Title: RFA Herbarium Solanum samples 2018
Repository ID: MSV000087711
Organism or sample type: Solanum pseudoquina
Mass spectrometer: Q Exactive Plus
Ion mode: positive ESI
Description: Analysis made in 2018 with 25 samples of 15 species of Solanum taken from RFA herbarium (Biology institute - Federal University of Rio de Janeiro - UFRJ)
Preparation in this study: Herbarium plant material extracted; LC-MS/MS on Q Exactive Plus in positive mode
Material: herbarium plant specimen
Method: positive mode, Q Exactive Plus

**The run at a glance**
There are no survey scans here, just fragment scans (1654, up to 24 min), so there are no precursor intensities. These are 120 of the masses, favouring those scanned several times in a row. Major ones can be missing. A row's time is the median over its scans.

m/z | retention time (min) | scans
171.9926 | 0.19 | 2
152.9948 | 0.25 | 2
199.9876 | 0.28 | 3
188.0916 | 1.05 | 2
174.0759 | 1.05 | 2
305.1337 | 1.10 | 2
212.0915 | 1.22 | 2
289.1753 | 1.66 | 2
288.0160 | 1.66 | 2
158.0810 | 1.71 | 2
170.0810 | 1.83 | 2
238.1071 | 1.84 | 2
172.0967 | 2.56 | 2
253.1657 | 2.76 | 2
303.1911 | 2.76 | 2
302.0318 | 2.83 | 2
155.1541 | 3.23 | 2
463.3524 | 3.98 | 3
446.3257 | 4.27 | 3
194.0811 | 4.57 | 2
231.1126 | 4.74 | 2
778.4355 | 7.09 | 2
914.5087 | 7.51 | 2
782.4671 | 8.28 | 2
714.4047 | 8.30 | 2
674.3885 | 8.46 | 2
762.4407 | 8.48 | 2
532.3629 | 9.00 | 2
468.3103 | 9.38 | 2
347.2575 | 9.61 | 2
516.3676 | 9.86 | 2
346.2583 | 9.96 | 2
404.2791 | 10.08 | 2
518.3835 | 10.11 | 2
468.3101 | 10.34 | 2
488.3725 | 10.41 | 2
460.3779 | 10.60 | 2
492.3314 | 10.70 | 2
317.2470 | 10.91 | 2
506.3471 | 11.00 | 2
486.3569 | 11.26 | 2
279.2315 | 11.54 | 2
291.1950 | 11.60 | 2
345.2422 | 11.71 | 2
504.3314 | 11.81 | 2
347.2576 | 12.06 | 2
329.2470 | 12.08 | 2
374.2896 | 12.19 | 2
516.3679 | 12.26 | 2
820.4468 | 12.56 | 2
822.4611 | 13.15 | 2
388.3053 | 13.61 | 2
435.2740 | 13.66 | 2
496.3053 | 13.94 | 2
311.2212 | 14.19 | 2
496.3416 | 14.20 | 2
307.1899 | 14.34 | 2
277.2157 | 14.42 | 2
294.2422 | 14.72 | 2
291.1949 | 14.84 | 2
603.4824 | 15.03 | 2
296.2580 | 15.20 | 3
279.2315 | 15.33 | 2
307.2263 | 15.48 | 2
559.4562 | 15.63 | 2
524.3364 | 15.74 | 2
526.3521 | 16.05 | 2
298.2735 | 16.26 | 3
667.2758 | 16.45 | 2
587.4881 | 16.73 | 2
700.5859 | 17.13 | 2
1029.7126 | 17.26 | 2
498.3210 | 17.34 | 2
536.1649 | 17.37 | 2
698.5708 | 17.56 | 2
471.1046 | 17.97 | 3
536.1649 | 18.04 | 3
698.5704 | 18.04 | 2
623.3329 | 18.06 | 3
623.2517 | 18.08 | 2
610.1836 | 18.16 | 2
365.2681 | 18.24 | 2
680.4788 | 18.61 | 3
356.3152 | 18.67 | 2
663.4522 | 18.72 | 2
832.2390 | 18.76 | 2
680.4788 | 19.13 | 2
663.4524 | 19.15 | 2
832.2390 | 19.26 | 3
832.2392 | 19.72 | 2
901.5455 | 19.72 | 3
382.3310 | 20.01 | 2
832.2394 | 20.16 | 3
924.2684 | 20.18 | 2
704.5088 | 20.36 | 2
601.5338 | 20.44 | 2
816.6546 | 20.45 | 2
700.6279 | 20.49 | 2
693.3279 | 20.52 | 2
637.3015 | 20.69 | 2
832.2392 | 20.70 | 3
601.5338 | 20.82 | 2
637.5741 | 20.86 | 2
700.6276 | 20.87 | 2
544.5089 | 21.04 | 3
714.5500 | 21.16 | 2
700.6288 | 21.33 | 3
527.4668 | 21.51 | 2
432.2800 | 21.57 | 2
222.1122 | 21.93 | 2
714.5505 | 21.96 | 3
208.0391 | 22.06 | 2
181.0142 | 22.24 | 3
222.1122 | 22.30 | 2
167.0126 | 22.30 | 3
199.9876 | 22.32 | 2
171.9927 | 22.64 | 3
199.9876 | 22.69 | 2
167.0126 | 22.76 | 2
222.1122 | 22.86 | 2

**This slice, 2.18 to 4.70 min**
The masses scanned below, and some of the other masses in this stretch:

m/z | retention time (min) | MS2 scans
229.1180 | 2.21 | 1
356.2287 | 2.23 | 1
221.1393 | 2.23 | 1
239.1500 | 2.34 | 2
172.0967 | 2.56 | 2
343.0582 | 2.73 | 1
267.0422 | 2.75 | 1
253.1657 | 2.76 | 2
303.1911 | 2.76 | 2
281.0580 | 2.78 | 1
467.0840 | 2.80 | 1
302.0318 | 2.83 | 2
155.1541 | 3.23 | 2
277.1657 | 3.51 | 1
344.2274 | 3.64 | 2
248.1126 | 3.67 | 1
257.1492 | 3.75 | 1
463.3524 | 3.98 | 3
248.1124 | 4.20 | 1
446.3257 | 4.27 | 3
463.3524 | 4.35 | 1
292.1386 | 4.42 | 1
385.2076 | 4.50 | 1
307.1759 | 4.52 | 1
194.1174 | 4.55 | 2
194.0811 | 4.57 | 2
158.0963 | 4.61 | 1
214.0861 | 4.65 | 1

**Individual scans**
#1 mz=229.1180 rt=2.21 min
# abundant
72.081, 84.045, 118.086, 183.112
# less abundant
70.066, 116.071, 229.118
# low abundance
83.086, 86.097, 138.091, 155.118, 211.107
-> Composition C10H17N2O4+; not identified further. Likely class: Carboxylic acids and derivatives.
Peak formulas, by exact mass: m/z 70.066 C4H8N+ | m/z 72.081 C4H10N+ | m/z 84.045 C4H6NO+ | m/z 86.097 C5H12N+ | m/z 116.071 C5H10NO2+ | m/z 118.086 C5H12NO2+ | m/z 183.112 C9H15N2O2+ (loss of CH2O2) | m/z 211.107 C10H15N2O3+ (loss of H2O) | m/z 229.118 C10H17N2O4+ (precursor)
Ranked candidates for C10H16N2O4 [M+H]+: Pyroglutamylvaline, CC(C)C(NC(=O)C1CCC(=O)N1)C(=O)O (0.29) | 3-(3,6-dioxo-5-propan-2-ylpiperazin-2-yl)propanoic acid, CC(C)C1NC(=O)C(CCC(=O)O)NC1=O (0.07) | something else (0.64)

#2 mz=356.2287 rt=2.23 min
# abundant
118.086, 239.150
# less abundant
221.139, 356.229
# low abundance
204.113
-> Tentative composition C16H30N5O4+.
Peak formulas, by exact mass: m/z 118.086 C5H12NO2+ | m/z 239.150 C11H19N4O2+ | m/z 356.229 C16H30N5O4+ (precursor)

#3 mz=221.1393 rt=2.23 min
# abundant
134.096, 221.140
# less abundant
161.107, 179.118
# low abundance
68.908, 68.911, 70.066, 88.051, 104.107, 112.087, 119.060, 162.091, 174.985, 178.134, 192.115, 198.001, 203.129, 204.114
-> Composition C11H17N4O+; not identified further.
Peak formulas, by exact mass: m/z 70.066 C4H8N+ | m/z 104.107 C5H14NO+ | m/z 119.060 C7H7N2+ | m/z 134.096 C9H12N+ (loss of C2H5N3O) | m/z 161.107 C10H13N2+ (loss of CH4N2O) | m/z 162.091 C10H12NO+ (loss of CH5N3) | m/z 179.118 C10H15N2O+ (loss of CH2N2) | m/z 203.129 C11H15N4+ (loss of H2O) | m/z 204.114 C11H14N3O+ (loss of NH3) | m/z 221.140 C11H17N4O+ (precursor)

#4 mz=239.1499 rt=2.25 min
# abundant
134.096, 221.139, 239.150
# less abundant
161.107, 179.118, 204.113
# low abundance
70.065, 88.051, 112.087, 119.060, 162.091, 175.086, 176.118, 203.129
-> Composition C11H19N4O2+; not identified further.
Peak formulas, by exact mass: m/z 119.060 C7H7N2+ | m/z 134.096 C9H12N+ | m/z 161.107 C10H13N2+ (loss of CH6N2O2) | m/z 162.091 C10H12NO+ (loss of CH7N3O) | m/z 179.118 C10H15N2O+ (loss of CH4N2O) | m/z 204.113 C11H14N3O+ (loss of H2O + NH3) | m/z 239.150 C11H19N4O2+ (precursor)

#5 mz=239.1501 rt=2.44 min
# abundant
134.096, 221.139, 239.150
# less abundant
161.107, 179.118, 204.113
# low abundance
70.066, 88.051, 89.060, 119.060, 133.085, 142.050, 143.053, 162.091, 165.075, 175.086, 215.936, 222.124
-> Composition C11H19N4O2+; not identified further.
Peak formulas, by exact mass: m/z 70.066 C4H8N+ | m/z 119.060 C7H7N2+ | m/z 134.096 C9H12N+ | m/z 161.107 C10H13N2+ (loss of CH6N2O2) | m/z 162.091 C10H12NO+ (loss of CH7N3O) | m/z 179.118 C10H15N2O+ (loss of CH4N2O) | m/z 204.113 C11H14N3O+ (loss of H2O + NH3) | m/z 222.124 C11H16N3O2+ (loss of NH3) | m/z 239.150 C11H19N4O2+ (precursor)

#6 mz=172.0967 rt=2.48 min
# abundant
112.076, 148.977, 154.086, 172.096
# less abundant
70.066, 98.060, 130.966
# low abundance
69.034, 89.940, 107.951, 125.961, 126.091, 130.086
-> C8H14NO3+; most likely C8H13NO3 as [M+H]+. No structure assigned.
Peak formulas, by exact mass: m/z 70.066 C4H8N+ | m/z 98.060 C5H8NO+ (loss of C3H6O2) | m/z 112.076 C6H10NO+ (loss of C2H4O2) | m/z 154.086 C8H12NO2+ (loss of H2O) | m/z 172.096 C8H14NO3+ (precursor)

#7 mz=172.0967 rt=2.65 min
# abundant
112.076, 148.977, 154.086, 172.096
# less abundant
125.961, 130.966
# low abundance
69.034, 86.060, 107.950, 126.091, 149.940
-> C8H14NO3+; most likely C8H13NO3 as [M+H]+. No structure assigned.
Peak formulas, by exact mass: m/z 86.060 C4H8NO+ (loss of C4H6O2) | m/z 112.076 C6H10NO+ (loss of C2H4O2) | m/z 154.086 C8H12NO2+ (loss of H2O) | m/z 172.096 C8H14NO3+ (precursor)

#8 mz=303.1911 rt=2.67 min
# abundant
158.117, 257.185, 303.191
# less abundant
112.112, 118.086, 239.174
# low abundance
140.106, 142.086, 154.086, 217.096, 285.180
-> C14H27N2O5+; most likely C14H26N2O5 as [M+H]+. No structure assigned. Likely class: Carboxylic acids and derivatives.
Peak formulas, by exact mass: m/z 112.112 C7H14N+ | m/z 118.086 C5H12NO2+ | m/z 154.086 C8H12NO2+ | m/z 158.117 C8H16NO2+ | m/z 239.174 C13H23N2O2+ (loss of CH2O2 + H2O) | m/z 257.185 C13H25N2O3+ (loss of CH2O2) | m/z 303.191 C14H27N2O5+ (precursor)

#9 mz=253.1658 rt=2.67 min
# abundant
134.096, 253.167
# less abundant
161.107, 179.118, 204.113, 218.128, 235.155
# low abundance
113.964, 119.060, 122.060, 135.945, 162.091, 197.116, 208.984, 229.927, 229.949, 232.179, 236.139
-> Composition C12H21N4O2+; not identified further.
Peak formulas, by exact mass: m/z 119.060 C7H7N2+ | m/z 122.060 C7H8NO+ | m/z 134.096 C9H12N+ | m/z 161.107 C10H13N2+ (loss of C2H8N2O2) | m/z 162.091 C10H12NO+ (loss of C2H9N3O) | m/z 179.118 C10H15N2O+ (loss of C2H6N2O) | m/z 204.113 C11H14N3O+ | m/z 218.128 C12H16N3O+ (loss of H2O + NH3) | m/z 235.155 C12H19N4O+ (loss of H2O) | m/z 236.139 C12H18N3O2+ (loss of NH3) | m/z 253.167 C12H21N4O2+ (precursor)

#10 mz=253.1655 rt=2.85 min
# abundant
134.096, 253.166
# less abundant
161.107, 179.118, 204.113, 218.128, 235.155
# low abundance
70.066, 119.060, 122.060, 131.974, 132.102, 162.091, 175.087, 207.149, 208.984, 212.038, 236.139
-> Composition C12H21N4O2+; not identified further.
Peak formulas, by exact mass: m/z 122.060 C7H8NO+ | m/z 134.096 C9H12N+ | m/z 161.107 C10H13N2+ (loss of C2H8N2O2) | m/z 162.091 C10H12NO+ (loss of C2H9N3O) | m/z 179.118 C10H15N2O+ (loss of C2H6N2O) | m/z 204.113 C11H14N3O+ | m/z 218.128 C12H16N3O+ (loss of H2O + NH3) | m/z 235.155 C12H19N4O+ (loss of H2O) | m/z 236.139 C12H18N3O2+ (loss of NH3) | m/z 253.166 C12H21N4O2+ (precursor)

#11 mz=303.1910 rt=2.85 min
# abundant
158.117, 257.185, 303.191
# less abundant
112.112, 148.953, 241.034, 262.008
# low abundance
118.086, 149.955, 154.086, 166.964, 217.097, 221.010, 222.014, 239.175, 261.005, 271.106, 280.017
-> C14H27N2O5+; most likely C14H26N2O5 as [M+H]+. No structure assigned. Likely class: Carboxylic acids and derivatives.
Peak formulas, by exact mass: m/z 112.112 C7H14N+ | m/z 118.086 C5H12NO2+ | m/z 158.117 C8H16NO2+ | m/z 257.185 C13H25N2O3+ (loss of CH2O2) | m/z 303.191 C14H27N2O5+ (precursor)

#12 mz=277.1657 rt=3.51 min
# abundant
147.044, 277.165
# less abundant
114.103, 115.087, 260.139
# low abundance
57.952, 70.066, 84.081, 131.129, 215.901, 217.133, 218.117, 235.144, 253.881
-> Formula C14H20N4O2, ion [M+H]+. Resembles Coumaroyl agmatine (NC(N)=NCCCCNC(=O)C=Cc1ccc(O)cc1) but not peak for peak; possibly an isomer. (Cinnamic acids and derivatives).
Peak formulas, by exact mass: m/z 114.103 C5H12N3+ | m/z 115.087 C5H11N2O+ | m/z 131.129 C5H15N4+ | m/z 147.044 C9H7O2+ | m/z 217.133 C13H17N2O+ (loss of CH4N2O) | m/z 218.117 C13H16NO2+ (loss of CH5N3) | m/z 235.144 C13H19N2O2+ (loss of CH2N2) | m/z 260.139 C14H18N3O2+ (loss of NH3) | m/z 277.165 C14H21N4O2+ (precursor)

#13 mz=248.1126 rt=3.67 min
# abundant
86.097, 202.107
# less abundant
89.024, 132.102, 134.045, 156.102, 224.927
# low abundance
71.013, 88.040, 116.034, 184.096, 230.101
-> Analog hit: 2-(3-carboxypropanoylamino)-3-methylpentanoic acid | CCC(C)C(N=C(O)CCC(=O)O)C(=O)O | [M+H]+ | delta +15.9949 | +O. So [M+H]+ of C10H17NO6. Most simply an extra oxygen (hydroxylated or oxidized form), position undetermined. The formula is firmer than the structure.
Peak formulas, by exact mass: m/z 71.013 C3H3O2+ | m/z 86.097 C5H12N+ | m/z 89.024 C3H5O3+ | m/z 116.034 C4H6NO3+ | m/z 132.102 C6H14NO2+ | m/z 134.045 C4H8NO4+ | m/z 184.096 C9H14NO3+ (loss of CH2O2 + H2O) | m/z 202.107 C9H16NO4+ (loss of CH2O2) | m/z 230.101 C10H16NO5+ (loss of H2O)

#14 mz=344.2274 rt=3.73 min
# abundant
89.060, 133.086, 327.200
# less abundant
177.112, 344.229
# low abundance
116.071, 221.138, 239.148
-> heptaethylene glycol, OCCOCCOCCOCCOCCOCCOCCO; C14H30O8, [M+NH4]+. No standard was run. Likely class: Organooxygen compounds.
Peak formulas, by exact mass: m/z 89.060 C4H9O2+ from *CCOCCO | m/z 133.086 C6H13O3+ from *CCOCCOCCO | m/z 177.112 C8H17O4+ from *CCOCCOCCOCCO | m/z 327.200 C14H31O8+ (loss of NH3) | m/z 344.229 C14H34NO8+ (precursor)
Ranked candidates for C14H30O8 [M+NH4]+: heptaethylene glycol, OCCOCCOCCOCCOCCOCCOCCO (0.94) | something else (0.06)

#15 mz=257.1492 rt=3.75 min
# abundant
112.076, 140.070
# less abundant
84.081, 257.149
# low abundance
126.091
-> Composition C12H21N2O4+; not identified further. Likely class: Carboxylic acids and derivatives.
Peak formulas, by exact mass: m/z 84.081 C5H10N+ | m/z 112.076 C6H10NO+ | m/z 140.070 C7H10NO2+ | m/z 257.149 C12H21N2O4+ (precursor)

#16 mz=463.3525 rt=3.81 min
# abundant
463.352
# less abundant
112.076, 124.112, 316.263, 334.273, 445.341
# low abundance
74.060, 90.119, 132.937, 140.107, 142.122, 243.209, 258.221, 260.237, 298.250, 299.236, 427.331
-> C27H47N2O4+; most likely C27H46N2O4 as [M+H]+. No structure assigned. Likely class: Steroids and steroid derivatives.
Peak formulas, by exact mass: m/z 74.060 C3H8NO+ | m/z 112.076 C6H10NO+ | m/z 124.112 C8H14N+ | m/z 140.107 C8H14NO+ | m/z 142.122 C8H16NO+ | m/z 258.221 C18H28N+ | m/z 260.237 C18H30N+ | m/z 299.236 C21H31O+ | m/z 316.263 C21H34NO+ | m/z 334.273 C21H36NO2+ | m/z 427.331 C27H43N2O2+ (loss of 2 H2O) | m/z 445.341 C27H45N2O3+ (loss of H2O) | m/z 463.352 C27H47N2O4+ (precursor)

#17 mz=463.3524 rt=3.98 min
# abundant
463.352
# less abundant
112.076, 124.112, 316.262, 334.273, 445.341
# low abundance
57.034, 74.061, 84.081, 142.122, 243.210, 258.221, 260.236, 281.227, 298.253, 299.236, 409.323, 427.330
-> C27H47N2O4+; most likely C27H46N2O4 as [M+H]+. No structure assigned. Likely class: Steroids and steroid derivatives.
Peak formulas, by exact mass: m/z 57.034 C3H5O+ | m/z 74.061 C3H8NO+ | m/z 84.081 C5H10N+ | m/z 112.076 C6H10NO+ | m/z 124.112 C8H14N+ | m/z 142.122 C8H16NO+ | m/z 243.210 C18H27+ | m/z 258.221 C18H28N+ | m/z 260.236 C18H30N+ | m/z 298.253 C21H32N+ | m/z 299.236 C21H31O+ | m/z 316.262 C21H34NO+ | m/z 334.273 C21H36NO2+ | m/z 445.341 C27H45N2O3+ (loss of H2O) | m/z 463.352 C27H47N2O4+ (precursor)

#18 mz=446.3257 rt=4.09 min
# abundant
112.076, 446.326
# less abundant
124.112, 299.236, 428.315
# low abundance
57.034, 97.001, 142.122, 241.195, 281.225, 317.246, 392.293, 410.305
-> Composition C27H44NO4+; not identified further. Likely class: Steroids and steroid derivatives.
Peak formulas, by exact mass: m/z 57.034 C3H5O+ | m/z 112.076 C6H10NO+ | m/z 124.112 C8H14N+ | m/z 142.122 C8H16NO+ | m/z 241.195 C18H25+ | m/z 281.225 C21H29+ | m/z 299.236 C21H31O+ | m/z 317.246 C21H33O2+ | m/z 410.305 C27H40NO2+ (loss of 2 H2O) | m/z 428.315 C27H42NO3+ (loss of H2O) | m/z 446.326 C27H44NO4+ (precursor)

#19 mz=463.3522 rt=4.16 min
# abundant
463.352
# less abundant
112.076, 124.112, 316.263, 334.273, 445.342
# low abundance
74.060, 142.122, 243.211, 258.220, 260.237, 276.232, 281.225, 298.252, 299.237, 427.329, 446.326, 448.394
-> C27H47N2O4+; most likely C27H46N2O4 as [M+H]+. No structure assigned. Likely class: Steroids and steroid derivatives.
Peak formulas, by exact mass: m/z 74.060 C3H8NO+ | m/z 112.076 C6H10NO+ | m/z 124.112 C8H14N+ | m/z 142.122 C8H16NO+ | m/z 243.211 C18H27+ | m/z 260.237 C18H30N+ | m/z 276.232 C18H30NO+ | m/z 298.252 C21H32N+ | m/z 299.237 C21H31O+ | m/z 316.263 C21H34NO+ | m/z 334.273 C21H36NO2+ | m/z 445.342 C27H45N2O3+ (loss of H2O) | m/z 446.326 C27H44NO4+ (loss of NH3) | m/z 463.352 C27H47N2O4+ (precursor)

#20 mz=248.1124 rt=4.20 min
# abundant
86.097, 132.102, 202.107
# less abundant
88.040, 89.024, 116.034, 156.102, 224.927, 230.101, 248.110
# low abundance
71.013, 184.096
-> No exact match. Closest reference: 2-(3-carboxypropanoylamino)-3-methylpentanoic acid, CCC(C)C(N=C(O)CCC(=O)O)C(=O)O ([M+H]+ 232.1179), shifted by +15.9949 (+O). Ion C10H18NO6+, neutral C10H17NO6. Suggests an extra oxygen (hydroxylated or oxidized form). Treat the relationship as a lead only.
Peak formulas, by exact mass: m/z 71.013 C3H3O2+ | m/z 86.097 C5H12N+ | m/z 89.024 C3H5O3+ | m/z 116.034 C4H6NO3+ | m/z 132.102 C6H14NO2+ | m/z 184.096 C9H14NO3+ (loss of CH2O2 + H2O) | m/z 202.107 C9H16NO4+ (loss of CH2O2) | m/z 230.101 C10H16NO5+ (loss of H2O) | m/z 248.110 C10H18NO6+ (precursor)

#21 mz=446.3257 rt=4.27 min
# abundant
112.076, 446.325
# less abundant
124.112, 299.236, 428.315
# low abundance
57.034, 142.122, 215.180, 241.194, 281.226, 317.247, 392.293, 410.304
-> Composition C27H44NO4+; not identified further. Likely class: Steroids and steroid derivatives.
Peak formulas, by exact mass: m/z 57.034 C3H5O+ | m/z 112.076 C6H10NO+ | m/z 124.112 C8H14N+ | m/z 142.122 C8H16NO+ | m/z 241.194 C18H25+ | m/z 281.226 C21H29+ | m/z 299.236 C21H31O+ | m/z 317.247 C21H33O2+ | m/z 410.304 C27H40NO2+ (loss of 2 H2O) | m/z 428.315 C27H42NO3+ (loss of H2O) | m/z 446.325 C27H44NO4+ (precursor)

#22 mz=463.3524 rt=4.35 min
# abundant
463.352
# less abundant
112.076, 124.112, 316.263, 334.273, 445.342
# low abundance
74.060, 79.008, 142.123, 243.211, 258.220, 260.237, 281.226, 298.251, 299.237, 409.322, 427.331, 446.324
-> C27H47N2O4+; most likely C27H46N2O4 as [M+H]+. No structure assigned.
Peak formulas, by exact mass: m/z 74.060 C3H8NO+ | m/z 112.076 C6H10NO+ | m/z 124.112 C8H14N+ | m/z 142.123 C8H16NO+ | m/z 243.211 C18H27+ | m/z 260.237 C18H30N+ | m/z 299.237 C21H31O+ | m/z 316.263 C21H34NO+ | m/z 334.273 C21H36NO2+ | m/z 427.331 C27H43N2O2+ (loss of 2 H2O) | m/z 445.342 C27H45N2O3+ (loss of H2O) | m/z 463.352 C27H47N2O4+ (precursor)

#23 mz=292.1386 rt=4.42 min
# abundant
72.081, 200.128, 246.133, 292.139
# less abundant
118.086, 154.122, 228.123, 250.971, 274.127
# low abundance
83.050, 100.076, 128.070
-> C12H22NO7+; most likely C12H21NO7 as [M+H]+. No structure assigned. Likely class: Carboxylic acids and derivatives.
Peak formulas, by exact mass: m/z 72.081 C4H10N+ | m/z 83.050 C5H7O+ | m/z 100.076 C5H10NO+ | m/z 118.086 C5H12NO2+ | m/z 154.122 C9H16NO+ | m/z 200.128 C10H18NO3+ (loss of C2H4O4) | m/z 228.123 C11H18NO4+ (loss of CH2O2 + H2O) | m/z 246.133 C11H20NO5+ (loss of CH2O2) | m/z 292.139 C12H22NO7+ (precursor)

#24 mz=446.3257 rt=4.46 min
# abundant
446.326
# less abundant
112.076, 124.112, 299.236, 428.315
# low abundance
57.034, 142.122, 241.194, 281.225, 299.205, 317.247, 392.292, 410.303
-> Elutes with scan 22, and the two masses fit one molecule, C27H46N2O4, as [M+H]+ there and [M+H-NH3]+ here. So this ion is probably C27H44NO4+.
Peak formulas, by exact mass: m/z 112.076 C6H10NO+ | m/z 124.112 C8H14N+ | m/z 142.122 C8H16NO+ | m/z 241.194 C18H25+ | m/z 281.225 C21H29+ | m/z 299.236 C21H31O+ | m/z 317.247 C21H33O2+ | m/z 428.315 C27H42NO3+ (loss of H2O) | m/z 446.326 C27H44NO4+ (precursor)

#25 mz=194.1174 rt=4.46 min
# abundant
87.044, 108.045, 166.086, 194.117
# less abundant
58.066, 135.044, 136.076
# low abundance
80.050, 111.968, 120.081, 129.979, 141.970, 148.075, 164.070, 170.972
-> Composition C11H16NO2+; not identified further.
Peak formulas, by exact mass: m/z 58.066 C3H8N+ | m/z 80.050 C5H6N+ | m/z 87.044 C4H7O2+ | m/z 108.045 C6H6NO+ (loss of C5H10O) | m/z 135.044 C8H7O2+ (loss of C3H9N) | m/z 136.076 C8H10NO+ (loss of C3H6O) | m/z 148.075 C9H10NO+ (loss of C2H6O) | m/z 164.070 C9H10NO2+ (loss of C2H6) | m/z 166.086 C9H12NO2+ (loss of C2H4) | m/z 194.117 C11H16NO2+ (precursor)

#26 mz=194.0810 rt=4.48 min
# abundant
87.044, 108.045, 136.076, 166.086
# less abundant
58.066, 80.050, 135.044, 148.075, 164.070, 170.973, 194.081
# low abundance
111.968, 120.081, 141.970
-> Composition C10H12NO3+; not identified further.
Peak formulas, by exact mass: m/z 58.066 C3H8N+ | m/z 80.050 C5H6N+ | m/z 87.044 C4H7O2+ | m/z 108.045 C6H6NO+ (loss of C4H6O2) | m/z 135.044 C8H7O2+ (loss of C2H5NO) | m/z 136.076 C8H10NO+ (loss of C2H2O2) | m/z 148.075 C9H10NO+ (loss of CH2O2) | m/z 164.070 C9H10NO2+ (loss of CH2O) | m/z 166.086 C9H12NO2+ (loss of CO) | m/z 194.081 C10H12NO3+ (precursor)
Ranked candidates: 4-[2-formyl-5-(hydroxymethyl)pyrrol-1-yl]butanoic acid, O=Cc1ccc(CO)n1CCCC(=O)O as [M+H-H2O]+ (0.19) | CCC1C(=O)OCc2ccc(C=O)n21 as [M+H]+ (0.04) | something else (0.77)

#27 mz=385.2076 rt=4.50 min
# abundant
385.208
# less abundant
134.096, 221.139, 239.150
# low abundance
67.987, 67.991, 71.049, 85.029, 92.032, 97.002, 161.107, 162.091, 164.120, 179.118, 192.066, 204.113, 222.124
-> Precursor loses C6H10O4 to 239.150. Ranked ion formulas (unconfirmed): C17H29N4O6+, score 0.68. Top candidate: [M+H]+ of C17H28N4O6. Assuming C17H29N4O6+: fragment formulas: 239.150 C11H19N4O2+, 222.124 C11H16N3O2+, 221.139 C11H17N4O+, 204.113 C11H14N3O+, 179.118 C10H15N2O+, 162.091 C10H12NO+, 161.107 C10H13N2+, 134.096 C9H12N+, 85.029 C4H5O2+, 71.049 C4H7O+.

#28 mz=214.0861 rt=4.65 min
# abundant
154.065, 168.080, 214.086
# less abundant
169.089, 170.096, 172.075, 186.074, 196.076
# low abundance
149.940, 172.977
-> Composition C13H12NO2+; not identified further.
Peak formulas, by exact mass: m/z 154.065 C11H8N+ (loss of C2H4O2) | m/z 168.080 C12H10N+ (loss of CH2O2) | m/z 170.096 C12H12N+ (loss of CO2) | m/z 172.075 C11H10NO+ (loss of C2H2O) | m/z 196.076 C13H10NO+ (loss of H2O) | m/z 214.086 C13H12NO2+ (precursor)

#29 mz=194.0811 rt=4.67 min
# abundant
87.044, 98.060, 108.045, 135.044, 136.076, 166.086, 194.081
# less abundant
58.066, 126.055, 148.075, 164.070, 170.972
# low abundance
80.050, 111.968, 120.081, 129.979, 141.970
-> Composition C10H12NO3+; not identified further.
Peak formulas, by exact mass: m/z 58.066 C3H8N+ | m/z 80.050 C5H6N+ | m/z 87.044 C4H7O2+ | m/z 98.060 C5H8NO+ (loss of C5H4O2) | m/z 108.045 C6H6NO+ (loss of C4H6O2) | m/z 126.055 C6H8NO2+ (loss of C4H4O) | m/z 135.044 C8H7O2+ (loss of C2H5NO) | m/z 136.076 C8H10NO+ (loss of C2H2O2) | m/z 148.075 C9H10NO+ (loss of CH2O2) | m/z 164.070 C9H10NO2+ (loss of CH2O) | m/z 166.086 C9H12NO2+ (loss of CO) | m/z 194.081 C10H12NO3+ (precursor)
Ranked candidates: 4-[2-formyl-5-(hydroxymethyl)pyrrol-1-yl]butanoic acid, O=Cc1ccc(CO)n1CCCC(=O)O as [M+H-H2O]+ (0.49) | CCC1C(=O)OCc2ccc(C=O)n21 as [M+H]+ (0.09) | something else (0.42)

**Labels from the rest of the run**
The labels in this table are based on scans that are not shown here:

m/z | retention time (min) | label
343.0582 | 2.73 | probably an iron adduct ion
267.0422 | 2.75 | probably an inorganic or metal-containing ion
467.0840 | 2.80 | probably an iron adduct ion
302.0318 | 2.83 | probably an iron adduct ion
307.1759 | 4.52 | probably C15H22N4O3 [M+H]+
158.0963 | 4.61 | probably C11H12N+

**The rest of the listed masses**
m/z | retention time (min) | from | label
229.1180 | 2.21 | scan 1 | C10H17N2O4+
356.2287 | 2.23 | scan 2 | tentatively C16H30N5O4+
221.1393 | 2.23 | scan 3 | C11H17N4O+
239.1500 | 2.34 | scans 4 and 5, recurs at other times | C11H19N4O2+ (perhaps background, or a peak's tail)
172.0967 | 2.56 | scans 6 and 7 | probably C8H13NO3 [M+H]+
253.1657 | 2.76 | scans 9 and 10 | C12H21N4O2+
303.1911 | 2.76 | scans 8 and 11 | probably C14H26N2O5 [M+H]+
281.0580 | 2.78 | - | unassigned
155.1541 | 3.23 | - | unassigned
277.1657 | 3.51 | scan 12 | tentatively Coumaroyl agmatine or an isomer, C14H20N4O2 [M+H]+
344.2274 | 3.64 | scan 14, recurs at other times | heptaethylene glycol, C14H30O8 [M+NH4]+, usually a lab contaminant (perhaps background, or a peak's tail)
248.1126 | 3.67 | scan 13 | probably C10H17NO6 [M+H]+
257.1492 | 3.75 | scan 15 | C12H21N2O4+
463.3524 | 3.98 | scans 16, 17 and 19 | probably C27H46N2O4 [M+H]+
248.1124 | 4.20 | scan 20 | probably C10H17NO6 [M+H]+
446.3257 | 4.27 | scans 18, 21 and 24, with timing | probably [M+H-NH3]+ of the molecule that gives 463.3524 (C27H46N2O4)
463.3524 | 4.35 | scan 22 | probably C27H46N2O4 [M+H]+
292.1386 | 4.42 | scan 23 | probably C12H21NO7 [M+H]+
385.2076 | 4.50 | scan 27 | unassigned
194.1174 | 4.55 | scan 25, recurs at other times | C11H16NO2+ (perhaps background, or a peak's tail)
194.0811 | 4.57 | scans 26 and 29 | C10H12NO3+
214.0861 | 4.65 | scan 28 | C13H12NO2+

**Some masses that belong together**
- At 4.35 min, 2 masses probably come from one molecule, C27H46N2O4: 463.3524 [M+H]+ and 446.3257 [M+H-NH3]+.